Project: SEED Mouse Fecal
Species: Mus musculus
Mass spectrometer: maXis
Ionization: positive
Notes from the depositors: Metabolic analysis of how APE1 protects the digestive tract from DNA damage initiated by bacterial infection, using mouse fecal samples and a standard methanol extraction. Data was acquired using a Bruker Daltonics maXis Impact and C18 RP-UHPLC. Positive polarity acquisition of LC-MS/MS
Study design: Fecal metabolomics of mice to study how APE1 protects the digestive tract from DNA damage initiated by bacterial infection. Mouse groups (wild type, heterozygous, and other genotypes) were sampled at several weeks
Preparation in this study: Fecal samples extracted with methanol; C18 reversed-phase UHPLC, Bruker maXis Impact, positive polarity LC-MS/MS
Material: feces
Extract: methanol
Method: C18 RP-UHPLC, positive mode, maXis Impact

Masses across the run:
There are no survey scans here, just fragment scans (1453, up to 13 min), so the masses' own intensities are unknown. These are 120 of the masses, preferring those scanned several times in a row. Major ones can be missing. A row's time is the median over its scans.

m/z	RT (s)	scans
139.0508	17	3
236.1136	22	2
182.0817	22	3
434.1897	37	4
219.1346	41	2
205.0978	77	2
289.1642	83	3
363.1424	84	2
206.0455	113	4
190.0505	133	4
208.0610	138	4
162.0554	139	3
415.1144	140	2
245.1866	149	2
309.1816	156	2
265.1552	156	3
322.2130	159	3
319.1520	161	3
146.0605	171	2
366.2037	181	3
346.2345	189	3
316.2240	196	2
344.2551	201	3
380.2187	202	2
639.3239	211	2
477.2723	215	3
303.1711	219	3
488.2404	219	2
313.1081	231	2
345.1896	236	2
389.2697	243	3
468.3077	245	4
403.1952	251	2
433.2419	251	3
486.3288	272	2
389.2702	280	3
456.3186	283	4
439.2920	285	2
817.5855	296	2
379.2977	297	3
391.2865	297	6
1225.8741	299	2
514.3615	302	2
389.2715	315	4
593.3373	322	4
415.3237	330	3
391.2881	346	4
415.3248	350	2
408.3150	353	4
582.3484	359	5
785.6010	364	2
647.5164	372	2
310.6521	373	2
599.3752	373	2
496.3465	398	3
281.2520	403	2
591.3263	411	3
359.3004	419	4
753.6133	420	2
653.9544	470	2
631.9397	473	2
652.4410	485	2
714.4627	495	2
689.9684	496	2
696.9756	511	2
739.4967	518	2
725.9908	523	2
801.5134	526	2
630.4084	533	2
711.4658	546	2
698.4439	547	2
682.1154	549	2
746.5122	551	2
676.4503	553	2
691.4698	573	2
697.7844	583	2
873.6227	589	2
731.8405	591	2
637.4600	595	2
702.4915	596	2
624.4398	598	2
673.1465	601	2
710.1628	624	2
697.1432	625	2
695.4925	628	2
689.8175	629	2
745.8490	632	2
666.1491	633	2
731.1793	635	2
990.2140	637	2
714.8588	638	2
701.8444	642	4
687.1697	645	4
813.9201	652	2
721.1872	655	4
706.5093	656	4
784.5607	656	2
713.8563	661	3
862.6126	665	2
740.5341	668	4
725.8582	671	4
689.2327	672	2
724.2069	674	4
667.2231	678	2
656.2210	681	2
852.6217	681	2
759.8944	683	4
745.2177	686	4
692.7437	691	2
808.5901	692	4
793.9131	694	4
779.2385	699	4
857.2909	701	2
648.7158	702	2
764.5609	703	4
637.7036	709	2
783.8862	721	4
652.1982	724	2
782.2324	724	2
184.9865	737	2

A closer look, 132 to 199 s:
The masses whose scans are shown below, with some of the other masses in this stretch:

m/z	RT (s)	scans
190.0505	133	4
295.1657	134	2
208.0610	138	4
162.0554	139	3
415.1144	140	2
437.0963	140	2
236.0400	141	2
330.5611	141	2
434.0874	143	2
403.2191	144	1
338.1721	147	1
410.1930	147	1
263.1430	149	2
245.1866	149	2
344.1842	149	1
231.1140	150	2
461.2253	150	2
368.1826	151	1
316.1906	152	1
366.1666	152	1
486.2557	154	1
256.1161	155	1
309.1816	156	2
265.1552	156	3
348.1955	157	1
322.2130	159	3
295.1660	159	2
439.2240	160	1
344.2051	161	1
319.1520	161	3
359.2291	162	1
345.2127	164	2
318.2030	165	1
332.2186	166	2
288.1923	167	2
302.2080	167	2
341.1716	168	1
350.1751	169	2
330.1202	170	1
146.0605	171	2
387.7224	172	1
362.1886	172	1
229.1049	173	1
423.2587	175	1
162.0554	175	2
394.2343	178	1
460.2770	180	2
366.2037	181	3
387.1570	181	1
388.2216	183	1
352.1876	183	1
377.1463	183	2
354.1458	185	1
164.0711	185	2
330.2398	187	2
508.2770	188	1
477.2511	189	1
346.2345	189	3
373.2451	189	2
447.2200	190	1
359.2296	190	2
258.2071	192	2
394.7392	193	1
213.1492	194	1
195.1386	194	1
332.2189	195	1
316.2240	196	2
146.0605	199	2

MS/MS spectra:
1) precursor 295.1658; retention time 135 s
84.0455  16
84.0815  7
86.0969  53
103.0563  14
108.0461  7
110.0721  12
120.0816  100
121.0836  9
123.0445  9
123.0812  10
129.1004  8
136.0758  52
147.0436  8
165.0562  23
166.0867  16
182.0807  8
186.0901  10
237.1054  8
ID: [M+H]+ of C15H22N2O4; a weak lead is H-Leu-Tyr-OH, CC(C)CC(N)C(=O)NC(Cc1ccc(O)cc1)C(=O)O or something close to it. Class: Carboxylic acids and derivatives.
Structure candidates for C15H22N2O4 [M+H]+, most likely first: 8% H-Leu-Tyr-OH, CC(C)CC(N)C(=O)NC(Cc1ccc(O)cc1)C(=O)O; 3% 2-(6-aminohexanoylamino)-3-(4-hydroxyphenyl)propanoic acid, NCCCCCC(=O)NC(Cc1ccc(O)cc1)C(=O)O; 89% not listed
Assigned peaks: 84.0455: C4H6NO+; 84.0815: C5H10N+; 86.0969: C5H12N+; 108.0461: C6H6NO+; 120.0816: C8H10N+; 123.0445: C7H7O2+; 123.0812: C8H11O+; 136.0758: C8H10NO+; 147.0436: C9H7O2+; 165.0562: C9H9O3+; 166.0867: C9H12NO2+; 182.0807: C9H12NO3+

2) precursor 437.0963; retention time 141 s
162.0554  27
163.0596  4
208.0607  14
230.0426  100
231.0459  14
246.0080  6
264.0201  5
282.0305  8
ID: Best ion formula, uncertain: C20H18N2NaO8+.
Assigned peaks: 162.0554: C9H8NO2+; 208.0607: C10H10NO4+; 230.0426: C10H9NNaO4+

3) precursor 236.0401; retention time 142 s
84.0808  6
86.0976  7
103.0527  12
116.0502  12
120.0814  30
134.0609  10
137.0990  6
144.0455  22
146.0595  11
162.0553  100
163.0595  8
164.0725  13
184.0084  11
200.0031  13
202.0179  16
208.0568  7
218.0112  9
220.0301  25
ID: Ranked ion formulas (unconfirmed): C11H10NO3S+ 0.38. By mass alone: 116.0502 C8H6N+.

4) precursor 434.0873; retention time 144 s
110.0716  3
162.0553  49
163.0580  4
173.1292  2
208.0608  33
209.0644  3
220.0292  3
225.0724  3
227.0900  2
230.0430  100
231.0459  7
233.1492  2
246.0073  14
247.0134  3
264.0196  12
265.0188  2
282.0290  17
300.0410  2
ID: Ranked ion formulas (unconfirmed): C15H20N3O10S+ 0.42.

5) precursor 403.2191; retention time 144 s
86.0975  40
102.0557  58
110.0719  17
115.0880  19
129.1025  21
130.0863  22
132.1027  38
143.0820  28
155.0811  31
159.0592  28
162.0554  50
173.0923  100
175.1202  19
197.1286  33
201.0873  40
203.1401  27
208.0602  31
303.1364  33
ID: Likely formula C17H30N4O7 ([M+H]+, ion C17H31N4O7+). Class: Polypeptides. This scan alone may not settle the call.
Assigned peaks: 86.0975: C5H12N+; 102.0557: C4H8NO2+; 110.0719: C5H8N3+; 115.0880: C5H11N2O+; 129.1025: C6H13N2O+; 130.0863: C6H12NO2+; 132.1027: C6H14NO2+; 143.0820: C6H11N2O2+; 162.0554: C9H8NO2+; 173.0923: C7H13N2O3+; 175.1202: C6H15N4O2+; 197.1286: C10H17N2O2+; 201.0873: C8H13N2O4+; 203.1401: C9H19N2O3+; 303.1364: C16H19N2O4+

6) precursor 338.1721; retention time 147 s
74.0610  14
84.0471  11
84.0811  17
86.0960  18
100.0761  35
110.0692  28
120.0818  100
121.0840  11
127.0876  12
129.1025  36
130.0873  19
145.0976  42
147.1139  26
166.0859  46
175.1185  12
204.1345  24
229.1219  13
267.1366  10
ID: Likely formula C16H23N3O5 ([M+H]+, ion C16H24N3O5+).
Structure candidates for C16H23N3O5 [M+H]+, most likely first: 23% Thr-Ala-Phe, CC(NC(=O)C(N)C(C)O)C(=O)NC(Cc1ccccc1)C(=O)O; 10% Ala-Thr-Phe, CC(N)C(=O)NC(C(=O)NC(Cc1ccccc1)C(=O)O)C(C)O; 3% Thr-Phe-Ala, CC(NC(=O)C(Cc1ccccc1)NC(=O)C(N)C(C)O)C(=O)O; 64% not listed
Assigned peaks: 74.0610: C3H8NO+; 84.0811: C5H10N+; 86.0960: C5H12N+; 100.0761: C5H10NO+; 120.0818: C8H10N+; 127.0876: C6H11N2O+; 129.1025: C6H13N2O+; 130.0873: C6H12NO2+; 145.0976: C6H13N2O2+; 147.1139: C6H15N2O2+; 166.0859: C9H12NO2+; 204.1345: C8H18N3O3+; 267.1366: C13H19N2O4+ (loss of C3H5NO)

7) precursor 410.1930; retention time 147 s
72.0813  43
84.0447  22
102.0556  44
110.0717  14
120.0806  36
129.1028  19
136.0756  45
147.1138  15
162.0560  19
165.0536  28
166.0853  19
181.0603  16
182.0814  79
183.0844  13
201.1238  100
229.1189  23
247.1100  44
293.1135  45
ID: [M+H]+ of C19H27N3O7; a weak lead is Glu-Val-Tyr, CC(C)C(NC(=O)C(N)CCC(=O)O)C(=O)NC(Cc1ccc(O)cc1)C(=O)O or something close to it.
Structure candidates for C19H27N3O7 [M+H]+, most likely first: 8% Glu-Val-Tyr, CC(C)C(NC(=O)C(N)CCC(=O)O)C(=O)NC(Cc1ccc(O)cc1)C(=O)O; 5% Val-Glu-Tyr, CC(C)C(N)C(=O)NC(CCC(=O)O)C(=O)NC(Cc1ccc(O)cc1)C(=O)O; 87% not listed
Assigned peaks: 72.0813: C4H10N+; 84.0447: C4H6NO+; 102.0556: C4H8NO2+; 110.0717: C5H8N3+; 120.0806: C8H10N+; 129.1028: C6H13N2O+; 136.0756: C8H10NO+; 147.1138: C6H15N2O2+; 162.0560: C9H8NO2+; 165.0536: C7H7N3O2+•; 182.0814: C9H12NO3+; 201.1238: C9H17N2O3+; 229.1189: C10H17N2O4+; 247.1100: C13H15N2O3+; 293.1135: C14H17N2O5+

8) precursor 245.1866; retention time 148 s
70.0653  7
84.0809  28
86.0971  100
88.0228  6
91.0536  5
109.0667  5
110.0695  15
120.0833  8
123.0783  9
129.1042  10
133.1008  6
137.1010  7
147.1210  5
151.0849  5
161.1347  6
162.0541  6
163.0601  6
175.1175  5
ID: Likely formula C12H24N2O3 ([M+H]+, ion C12H25N2O3+). Class: Carboxylic acids and derivatives.
Assigned peaks: 70.0653: C4H8N+; 84.0809: C5H10N+; 86.0971: C5H12N+; 91.0536: C7H7+; 133.1008: C10H13+

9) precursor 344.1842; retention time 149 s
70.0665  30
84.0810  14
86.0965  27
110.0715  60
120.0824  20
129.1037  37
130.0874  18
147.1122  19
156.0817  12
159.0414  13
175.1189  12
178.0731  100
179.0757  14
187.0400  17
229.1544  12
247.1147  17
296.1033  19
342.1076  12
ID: By mass alone: 156.0817 C11H10N+, 130.0874 C6H12NO2+, 129.1037 C6H13N2O+, 120.0824 C8H10N+, 86.0965 C5H12N+, 84.0810 C5H10N+, 70.0665 C4H8N+. Possible markers: 120.0824 (phenylalanine immonium), 86.0965 (leucine or isoleucine immonium), 70.0665 (proline immonium).

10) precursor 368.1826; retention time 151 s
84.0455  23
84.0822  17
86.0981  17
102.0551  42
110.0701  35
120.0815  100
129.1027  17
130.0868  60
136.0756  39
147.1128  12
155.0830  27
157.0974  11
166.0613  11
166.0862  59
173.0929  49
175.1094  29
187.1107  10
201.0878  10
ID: Best ion formula, uncertain: C17H26N3O6+. This spectrum alone may not be enough to confirm it.
Structure candidates for C17H25N3O6 [M+H]+, most likely first: 25% Ser-Tyr-Val, CC(C)C(NC(=O)C(Cc1ccc(O)cc1)NC(=O)C(N)CO)C(=O)O; 16% Tyr-Ser-Val, CC(C)C(NC(=O)C(CO)NC(=O)C(N)Cc1ccc(O)cc1)C(=O)O; 59% not listed
Assigned peaks: 84.0455: C4H6NO+; 84.0822: C5H10N+; 102.0551: C4H8NO2+; 120.0815: C8H10N+; 129.1027: C6H13N2O+; 130.0868: C6H12NO2+; 136.0756: C8H10NO+; 147.1128: C6H15N2O2+; 155.0830: C7H11N2O2+; 157.0974: C7H13N2O2+; 166.0613: C7H8N3O2+; 166.0862: C9H12NO2+; 173.0929: C7H13N2O3+; 175.1094: C7H15N2O3+; 187.1107: C11H13N3+•; 201.0878: C8H13N2O4+

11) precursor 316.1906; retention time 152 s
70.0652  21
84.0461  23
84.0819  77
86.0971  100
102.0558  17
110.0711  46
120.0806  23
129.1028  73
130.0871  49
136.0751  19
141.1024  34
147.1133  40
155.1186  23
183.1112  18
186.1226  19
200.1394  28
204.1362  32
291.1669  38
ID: Likely formula C14H25N3O5 ([M+H]+, ion C14H26N3O5+). This scan alone may not settle the call.
Structure candidates for C14H25N3O5 [M+H]+, most likely first: 10% Ser-Ile-Pro, CCC(C)C(NC(=O)C(N)CO)C(=O)N1CCCC1C(=O)O; 8% Ser-Leu-Pro, CC(C)CC(NC(=O)C(N)CO)C(=O)N1CCCC1C(=O)O; 8% Thr-Val-Pro, CC(C)C(NC(=O)C(N)C(C)O)C(=O)N1CCCC1C(=O)O; 5% Leu-Ser-Pro, CC(C)CC(N)C(=O)NC(CO)C(=O)N1CCCC1C(=O)O; 4% Ile-Ser-Pro, CCC(C)C(N)C(=O)NC(CO)C(=O)N1CCCC1C(=O)O; 65% not listed
Assigned peaks: 70.0652: C4H8N+; 84.0819: C5H10N+; 86.0971: C5H12N+; 102.0558: C4H8NO2+; 110.0711: C5H8N3+; 120.0806: C8H10N+; 129.1028: C6H13N2O+; 130.0871: C6H12NO2+; 141.1024: C7H13N2O+; 147.1133: C6H15N2O2+; 155.1186: C8H15N2O+; 200.1394: C9H18N3O2+; 204.1362: C8H18N3O3+

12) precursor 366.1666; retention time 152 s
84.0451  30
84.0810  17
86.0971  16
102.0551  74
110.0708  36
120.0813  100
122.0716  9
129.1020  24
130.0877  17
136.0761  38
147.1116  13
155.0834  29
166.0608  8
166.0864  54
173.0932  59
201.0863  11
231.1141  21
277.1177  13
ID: [M+H]+ of C17H23N3O6; a weak lead is Ala-Phe-Glu, CC(N)C(=O)NC(Cc1ccccc1)C(=O)NC(CCC(=O)O)C(=O)O or something close to it.
Assigned peaks: 84.0451: C4H6NO+; 84.0810: C5H10N+; 86.0971: C5H12N+; 102.0551: C4H8NO2+; 110.0708: C5H8N3+; 120.0813: C8H10N+; 122.0716: C6H8N3+; 129.1020: C6H13N2O+; 130.0877: C6H12NO2+; 136.0761: C8H10NO+; 155.0834: C7H11N2O2+; 166.0608: C7H8N3O2+; 166.0864: C9H12NO2+; 173.0932: C7H13N2O3+; 231.1141: C13H15N2O2+; 277.1177: C14H17N2O4+ (loss of C3H7NO2)

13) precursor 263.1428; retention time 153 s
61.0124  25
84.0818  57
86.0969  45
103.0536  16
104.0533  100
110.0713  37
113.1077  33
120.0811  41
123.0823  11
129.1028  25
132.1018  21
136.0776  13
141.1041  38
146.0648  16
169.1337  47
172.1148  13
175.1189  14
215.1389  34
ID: Best ion formula, uncertain: C11H23N2O3S+. Class: Carboxylic acids and derivatives.
Structure candidates for C11H22N2O3S [M+H]+, most likely first: 40% methionylisoleucine, CCC(C)C(NC(=O)C(N)CCSC)C(=O)O; 60% not listed
Assigned peaks: 84.0818: C5H10N+; 86.0969: C5H12N+; 103.0536: C8H7+; 104.0533: C4H10NS+; 113.1077: C6H13N2+; 120.0811: C8H10N+; 129.1028: C6H13N2O+; 132.1018: C6H14NO2+; 141.1041: C7H13N2O+; 146.0648: C6H12NOS+; 169.1337: C9H17N2O+ (loss of C2H6O2S); 215.1389: C10H19N2O3+ (loss of CH4S)

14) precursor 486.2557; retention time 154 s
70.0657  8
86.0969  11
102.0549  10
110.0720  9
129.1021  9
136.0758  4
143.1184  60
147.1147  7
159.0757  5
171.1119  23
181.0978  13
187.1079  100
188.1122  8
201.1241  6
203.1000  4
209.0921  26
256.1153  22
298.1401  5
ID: Best ion formula, uncertain: C21H36N5O8+. This scan alone may not settle the call.
Assigned peaks: 70.0657: C4H8N+; 86.0969: C5H12N+; 102.0549: C4H8NO2+; 110.0720: C5H8N3+; 129.1021: C6H13N2O+; 136.0758: C8H10NO+; 143.1184: C7H15N2O+; 147.1147: C6H15N2O2+; 181.0978: C9H13N2O2+; 187.1079: C8H15N2O3+; 201.1241: C9H17N2O3+; 209.0921: C10H13N2O3+; 256.1153: C7H18N3O7+; 298.1401: C13H20N3O5+

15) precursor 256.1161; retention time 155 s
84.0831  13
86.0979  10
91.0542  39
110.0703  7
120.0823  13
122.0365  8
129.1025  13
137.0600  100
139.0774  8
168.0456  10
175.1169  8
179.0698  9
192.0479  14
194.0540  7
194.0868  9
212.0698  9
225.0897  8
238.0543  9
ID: By mass alone: 120.0823 C8H10N+, 91.0542 C7H7+, 86.0979 C5H12N+. Possible markers: 91.0542 (benzyl or tropylium).

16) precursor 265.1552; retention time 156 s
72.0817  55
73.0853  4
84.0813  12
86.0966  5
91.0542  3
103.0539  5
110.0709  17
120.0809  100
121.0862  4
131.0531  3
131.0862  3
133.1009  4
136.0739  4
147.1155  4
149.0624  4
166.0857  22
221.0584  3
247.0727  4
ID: Likely formula C14H20N2O3 ([M+H]+, ion C14H21N2O3+). Class: Carboxylic acids and derivatives.
Structure candidates for C14H20N2O3 [M+H]+, most likely first: 10% Valylphenylalanine, CC(C)C(N)C(=O)NC(Cc1ccccc1)C(=O)O; 90% not listed
Assigned peaks: 72.0817: C4H10N+; 84.0813: C5H10N+; 86.0966: C5H12N+; 103.0539: C8H7+; 120.0809: C8H10N+; 133.1009: C10H13+

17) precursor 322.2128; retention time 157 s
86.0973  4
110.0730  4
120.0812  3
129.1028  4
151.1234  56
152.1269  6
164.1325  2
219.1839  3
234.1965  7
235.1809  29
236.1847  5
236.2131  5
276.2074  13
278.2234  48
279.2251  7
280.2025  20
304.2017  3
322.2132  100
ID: Best ion formula, uncertain: C17H28N3O3+. This scan alone may not settle the call.
Assigned peaks: 86.0973: C5H12N+; 120.0812: C8H10N+; 129.1028: C6H13N2O+; 151.1234: C9H15N2+; 234.1965: C14H24N3+ (loss of C3H4O3); 235.1809: C14H23N2O+ (loss of C3H5NO2); 236.2131: C14H26N3+ (loss of C3H2O3); 276.2074: C16H26N3O+ (loss of CH2O2); 278.2234: C16H28N3O+ (loss of CO2); 280.2025: C15H26N3O2+ (loss of C2H2O); 304.2017: C17H26N3O2+ (loss of H2O); 322.2132: C17H28N3O3+ precursor

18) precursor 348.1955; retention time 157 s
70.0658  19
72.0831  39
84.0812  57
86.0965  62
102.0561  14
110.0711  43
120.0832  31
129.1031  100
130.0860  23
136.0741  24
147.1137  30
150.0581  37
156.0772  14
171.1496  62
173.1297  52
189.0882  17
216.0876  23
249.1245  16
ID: Likely formula C15H29N3O4S ([M+H]+, ion C15H30N3O4S+). This scan alone may not settle the call.
Structure candidates for C15H29N3O4S [M+H]+, most likely first: 38% Val-Val-Met, CSCCC(NC(=O)C(NC(=O)C(N)C(C)C)C(C)C)C(=O)O; 62% not listed
Assigned peaks: 70.0658: C4H8N+; 84.0812: C5H10N+; 86.0965: C5H12N+; 102.0561: C4H8NO2+; 110.0711: C5H8N3+; 129.1031: C6H13N2O+; 130.0860: C6H12NO2+; 147.1137: C6H15N2O2+; 150.0581: C5H12NO2S+; 156.0772: C6H10N3O2+; 171.1496: C9H19N2O+; 173.1297: C8H17N2O2+; 189.0882: C7H13N2O4+

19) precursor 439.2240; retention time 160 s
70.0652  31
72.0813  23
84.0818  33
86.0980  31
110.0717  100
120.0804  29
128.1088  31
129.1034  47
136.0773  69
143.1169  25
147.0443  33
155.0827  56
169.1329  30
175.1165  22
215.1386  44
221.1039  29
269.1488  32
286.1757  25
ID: By mass alone: 136.0773 C8H10NO+, 129.1034 C6H13N2O+, 86.0980 C5H12N+, 84.0818 C5H10N+, 72.0813 C4H10N+, 70.0652 C4H8N+. Possible markers: 136.0773 (tyrosine immonium), 86.0980 (leucine or isoleucine immonium), 84.0818 (lysine or pipecolate immonium).

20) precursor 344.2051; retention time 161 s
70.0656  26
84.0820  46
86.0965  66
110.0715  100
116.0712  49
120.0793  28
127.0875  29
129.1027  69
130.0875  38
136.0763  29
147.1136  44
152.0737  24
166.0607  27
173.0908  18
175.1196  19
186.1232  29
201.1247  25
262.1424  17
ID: By mass alone: 130.0875 C6H12NO2+, 116.0712 C5H10NO2+, 86.0965 C5H12N+, 84.0820 C5H10N+, 70.0656 C4H8N+. Possible markers: 86.0965 (leucine or isoleucine immonium), 84.0820 (lysine or pipecolate immonium), 70.0656 (proline immonium).

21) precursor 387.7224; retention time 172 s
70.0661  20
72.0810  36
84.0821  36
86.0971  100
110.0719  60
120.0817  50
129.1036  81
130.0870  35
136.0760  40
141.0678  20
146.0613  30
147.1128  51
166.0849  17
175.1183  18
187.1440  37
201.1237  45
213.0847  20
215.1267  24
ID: By mass alone: 147.1128 C6H15N2O2+, 129.1036 C6H13N2O+, 120.0817 C8H10N+, 86.0971 C5H12N+, 84.0821 C5H10N+, 72.0810 C4H10N+, 70.0661 C4H8N+. Possible markers: 120.0817 (phenylalanine immonium), 86.0971 (leucine or isoleucine immonium), 84.0821 (lysine or pipecolate immonium).

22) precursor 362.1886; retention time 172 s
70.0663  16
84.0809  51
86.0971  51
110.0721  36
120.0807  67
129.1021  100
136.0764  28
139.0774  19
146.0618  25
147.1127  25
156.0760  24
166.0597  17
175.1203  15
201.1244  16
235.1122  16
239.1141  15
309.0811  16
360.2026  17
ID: By mass alone: 147.1127 C6H15N2O2+, 86.0971 C5H12N+, 84.0809 C5H10N+, 70.0663 C4H8N+. Possible markers: 86.0971 (leucine or isoleucine immonium), 84.0809 (lysine or pipecolate immonium), 70.0663 (proline immonium).

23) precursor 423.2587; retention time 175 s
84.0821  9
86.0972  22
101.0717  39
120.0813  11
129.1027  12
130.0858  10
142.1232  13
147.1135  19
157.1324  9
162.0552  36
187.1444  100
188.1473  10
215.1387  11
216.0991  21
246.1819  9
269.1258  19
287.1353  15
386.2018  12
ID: By mass alone: 120.0813 C8H10N+, 101.0717 C4H9N2O+, 86.0972 C5H12N+, 84.0821 C5H10N+. Possible markers: 86.0972 (leucine or isoleucine immonium).

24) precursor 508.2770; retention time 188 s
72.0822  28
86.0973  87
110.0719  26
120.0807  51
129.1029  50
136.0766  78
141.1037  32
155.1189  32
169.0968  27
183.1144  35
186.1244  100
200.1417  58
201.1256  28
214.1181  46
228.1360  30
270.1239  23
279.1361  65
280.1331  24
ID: By mass alone: 141.1037 C7H13N2O+, 86.0973 C5H12N+, 72.0822 C4H10N+. Possible markers: 86.0973 (leucine or isoleucine immonium).

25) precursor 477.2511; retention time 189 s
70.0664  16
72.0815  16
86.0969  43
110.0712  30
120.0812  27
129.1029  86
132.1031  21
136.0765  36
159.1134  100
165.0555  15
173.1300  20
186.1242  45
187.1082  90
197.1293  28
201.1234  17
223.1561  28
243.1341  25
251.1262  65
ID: By mass alone: 132.1031 C6H14NO2+, 120.0812 C8H10N+, 110.0712 C5H8N3+, 86.0969 C5H12N+, 72.0815 C4H10N+, 70.0664 C4H8N+. Possible markers: 120.0812 (phenylalanine immonium), 110.0712 (histidine immonium), 86.0969 (leucine or isoleucine immonium).

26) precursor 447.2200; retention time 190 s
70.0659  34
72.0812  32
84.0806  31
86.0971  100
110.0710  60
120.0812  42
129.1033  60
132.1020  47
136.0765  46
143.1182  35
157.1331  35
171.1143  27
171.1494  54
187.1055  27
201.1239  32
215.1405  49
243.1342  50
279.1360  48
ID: By mass alone: 120.0812 C8H10N+, 86.0971 C5H12N+, 84.0806 C5H10N+, 72.0812 C4H10N+, 70.0659 C4H8N+. Possible markers: 120.0812 (phenylalanine immonium), 86.0971 (leucine or isoleucine immonium), 84.0806 (lysine or pipecolate immonium).

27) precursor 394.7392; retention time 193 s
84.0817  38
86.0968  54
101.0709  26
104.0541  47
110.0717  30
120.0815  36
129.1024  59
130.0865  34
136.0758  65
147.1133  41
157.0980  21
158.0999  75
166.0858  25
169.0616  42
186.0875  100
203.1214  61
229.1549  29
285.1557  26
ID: By mass alone: 147.1133 C6H15N2O2+, 120.0815 C8H10N+, 101.0709 C4H9N2O+, 86.0968 C5H12N+, 84.0817 C5H10N+. Possible markers: 120.0815 (phenylalanine immonium), 86.0968 (leucine or isoleucine immonium), 84.0817 (lysine or pipecolate immonium).

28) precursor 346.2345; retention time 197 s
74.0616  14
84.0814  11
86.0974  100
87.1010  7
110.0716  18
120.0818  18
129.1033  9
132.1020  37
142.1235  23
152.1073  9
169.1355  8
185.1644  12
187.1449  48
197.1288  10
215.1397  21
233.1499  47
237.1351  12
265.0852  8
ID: [M+H]+ of C16H31N3O5; a weak lead is Thr-Leu-Ile, CCC(C)C(NC(=O)C(CC(C)C)NC(=O)C(N)C(C)O)C(=O)O or something close to it. Class: Polypeptides.
Assigned peaks: 74.0616: C3H8NO+; 84.0814: C5H10N+; 86.0974: C5H12N+; 110.0716: C5H8N3+; 120.0818: C8H10N+; 129.1033: C6H13N2O+; 132.1020: C6H14NO2+; 142.1235: C8H16NO+; 152.1073: C9H14NO+; 169.1355: C9H17N2O+; 185.1644: C10H21N2O+; 187.1449: C9H19N2O2+; 197.1288: C10H17N2O2+; 215.1397: C10H19N2O3+; 233.1499: C10H21N2O4+

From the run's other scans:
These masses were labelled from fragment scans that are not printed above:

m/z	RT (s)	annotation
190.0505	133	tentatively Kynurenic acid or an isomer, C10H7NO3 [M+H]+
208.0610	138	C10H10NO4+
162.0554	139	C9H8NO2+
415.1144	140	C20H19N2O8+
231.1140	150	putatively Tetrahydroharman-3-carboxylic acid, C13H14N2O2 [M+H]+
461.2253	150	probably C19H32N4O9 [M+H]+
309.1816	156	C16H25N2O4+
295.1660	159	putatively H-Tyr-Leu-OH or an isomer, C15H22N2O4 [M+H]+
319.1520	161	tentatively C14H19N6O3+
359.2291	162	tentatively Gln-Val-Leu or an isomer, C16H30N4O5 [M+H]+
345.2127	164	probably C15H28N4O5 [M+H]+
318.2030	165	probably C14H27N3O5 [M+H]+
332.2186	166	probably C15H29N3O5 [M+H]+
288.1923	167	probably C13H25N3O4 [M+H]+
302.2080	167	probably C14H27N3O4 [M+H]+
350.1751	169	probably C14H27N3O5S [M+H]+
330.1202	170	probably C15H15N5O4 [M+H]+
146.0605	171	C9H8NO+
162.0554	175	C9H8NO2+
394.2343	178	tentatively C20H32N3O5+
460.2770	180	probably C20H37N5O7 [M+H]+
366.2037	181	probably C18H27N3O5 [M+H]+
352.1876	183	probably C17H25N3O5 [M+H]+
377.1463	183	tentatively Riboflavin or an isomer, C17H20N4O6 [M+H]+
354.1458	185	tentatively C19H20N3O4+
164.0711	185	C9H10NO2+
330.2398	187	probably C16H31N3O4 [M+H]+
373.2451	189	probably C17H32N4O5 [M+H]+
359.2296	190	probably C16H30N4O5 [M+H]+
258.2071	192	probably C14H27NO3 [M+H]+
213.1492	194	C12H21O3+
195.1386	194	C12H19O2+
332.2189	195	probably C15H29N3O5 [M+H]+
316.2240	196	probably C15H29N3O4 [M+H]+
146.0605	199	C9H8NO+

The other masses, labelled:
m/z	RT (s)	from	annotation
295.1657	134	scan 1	tentatively H-Leu-Tyr-OH or an isomer, C15H22N2O4 [M+H]+
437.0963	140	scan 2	tentatively C20H18N2NaO8+
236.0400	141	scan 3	unknown
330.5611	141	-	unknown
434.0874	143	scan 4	unknown
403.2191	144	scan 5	probably C17H30N4O7 [M+H]+
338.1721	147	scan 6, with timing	probably C16H23N3O5 [M+H]+, though it may just be [M+Na]+ of the molecule that gives 316.1906 (C14H25N3O5)
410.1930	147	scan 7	tentatively Glu-Val-Tyr or an isomer, C19H27N3O7 [M+H]+
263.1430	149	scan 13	tentatively C11H23N2O3S+
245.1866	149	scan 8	probably C12H24N2O3 [M+H]+
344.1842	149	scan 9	unknown
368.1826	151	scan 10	tentatively C17H26N3O6+
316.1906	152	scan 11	probably C14H25N3O5 [M+H]+
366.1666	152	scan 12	tentatively Ala-Phe-Glu or an isomer, C17H23N3O6 [M+H]+
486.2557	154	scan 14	tentatively C21H36N5O8+
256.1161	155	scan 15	unknown
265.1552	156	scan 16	probably C14H20N2O3 [M+H]+
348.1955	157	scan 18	probably C15H29N3O4S [M+H]+
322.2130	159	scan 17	tentatively C17H28N3O3+
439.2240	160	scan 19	unknown
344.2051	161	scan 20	unknown
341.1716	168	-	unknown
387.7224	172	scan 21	unknown
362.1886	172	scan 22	unknown
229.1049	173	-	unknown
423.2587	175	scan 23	unknown
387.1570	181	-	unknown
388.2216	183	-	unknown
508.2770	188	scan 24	unknown
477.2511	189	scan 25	unknown
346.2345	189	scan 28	tentatively Thr-Leu-Ile or an isomer, C16H31N3O5 [M+H]+
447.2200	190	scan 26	unknown
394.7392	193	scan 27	unknown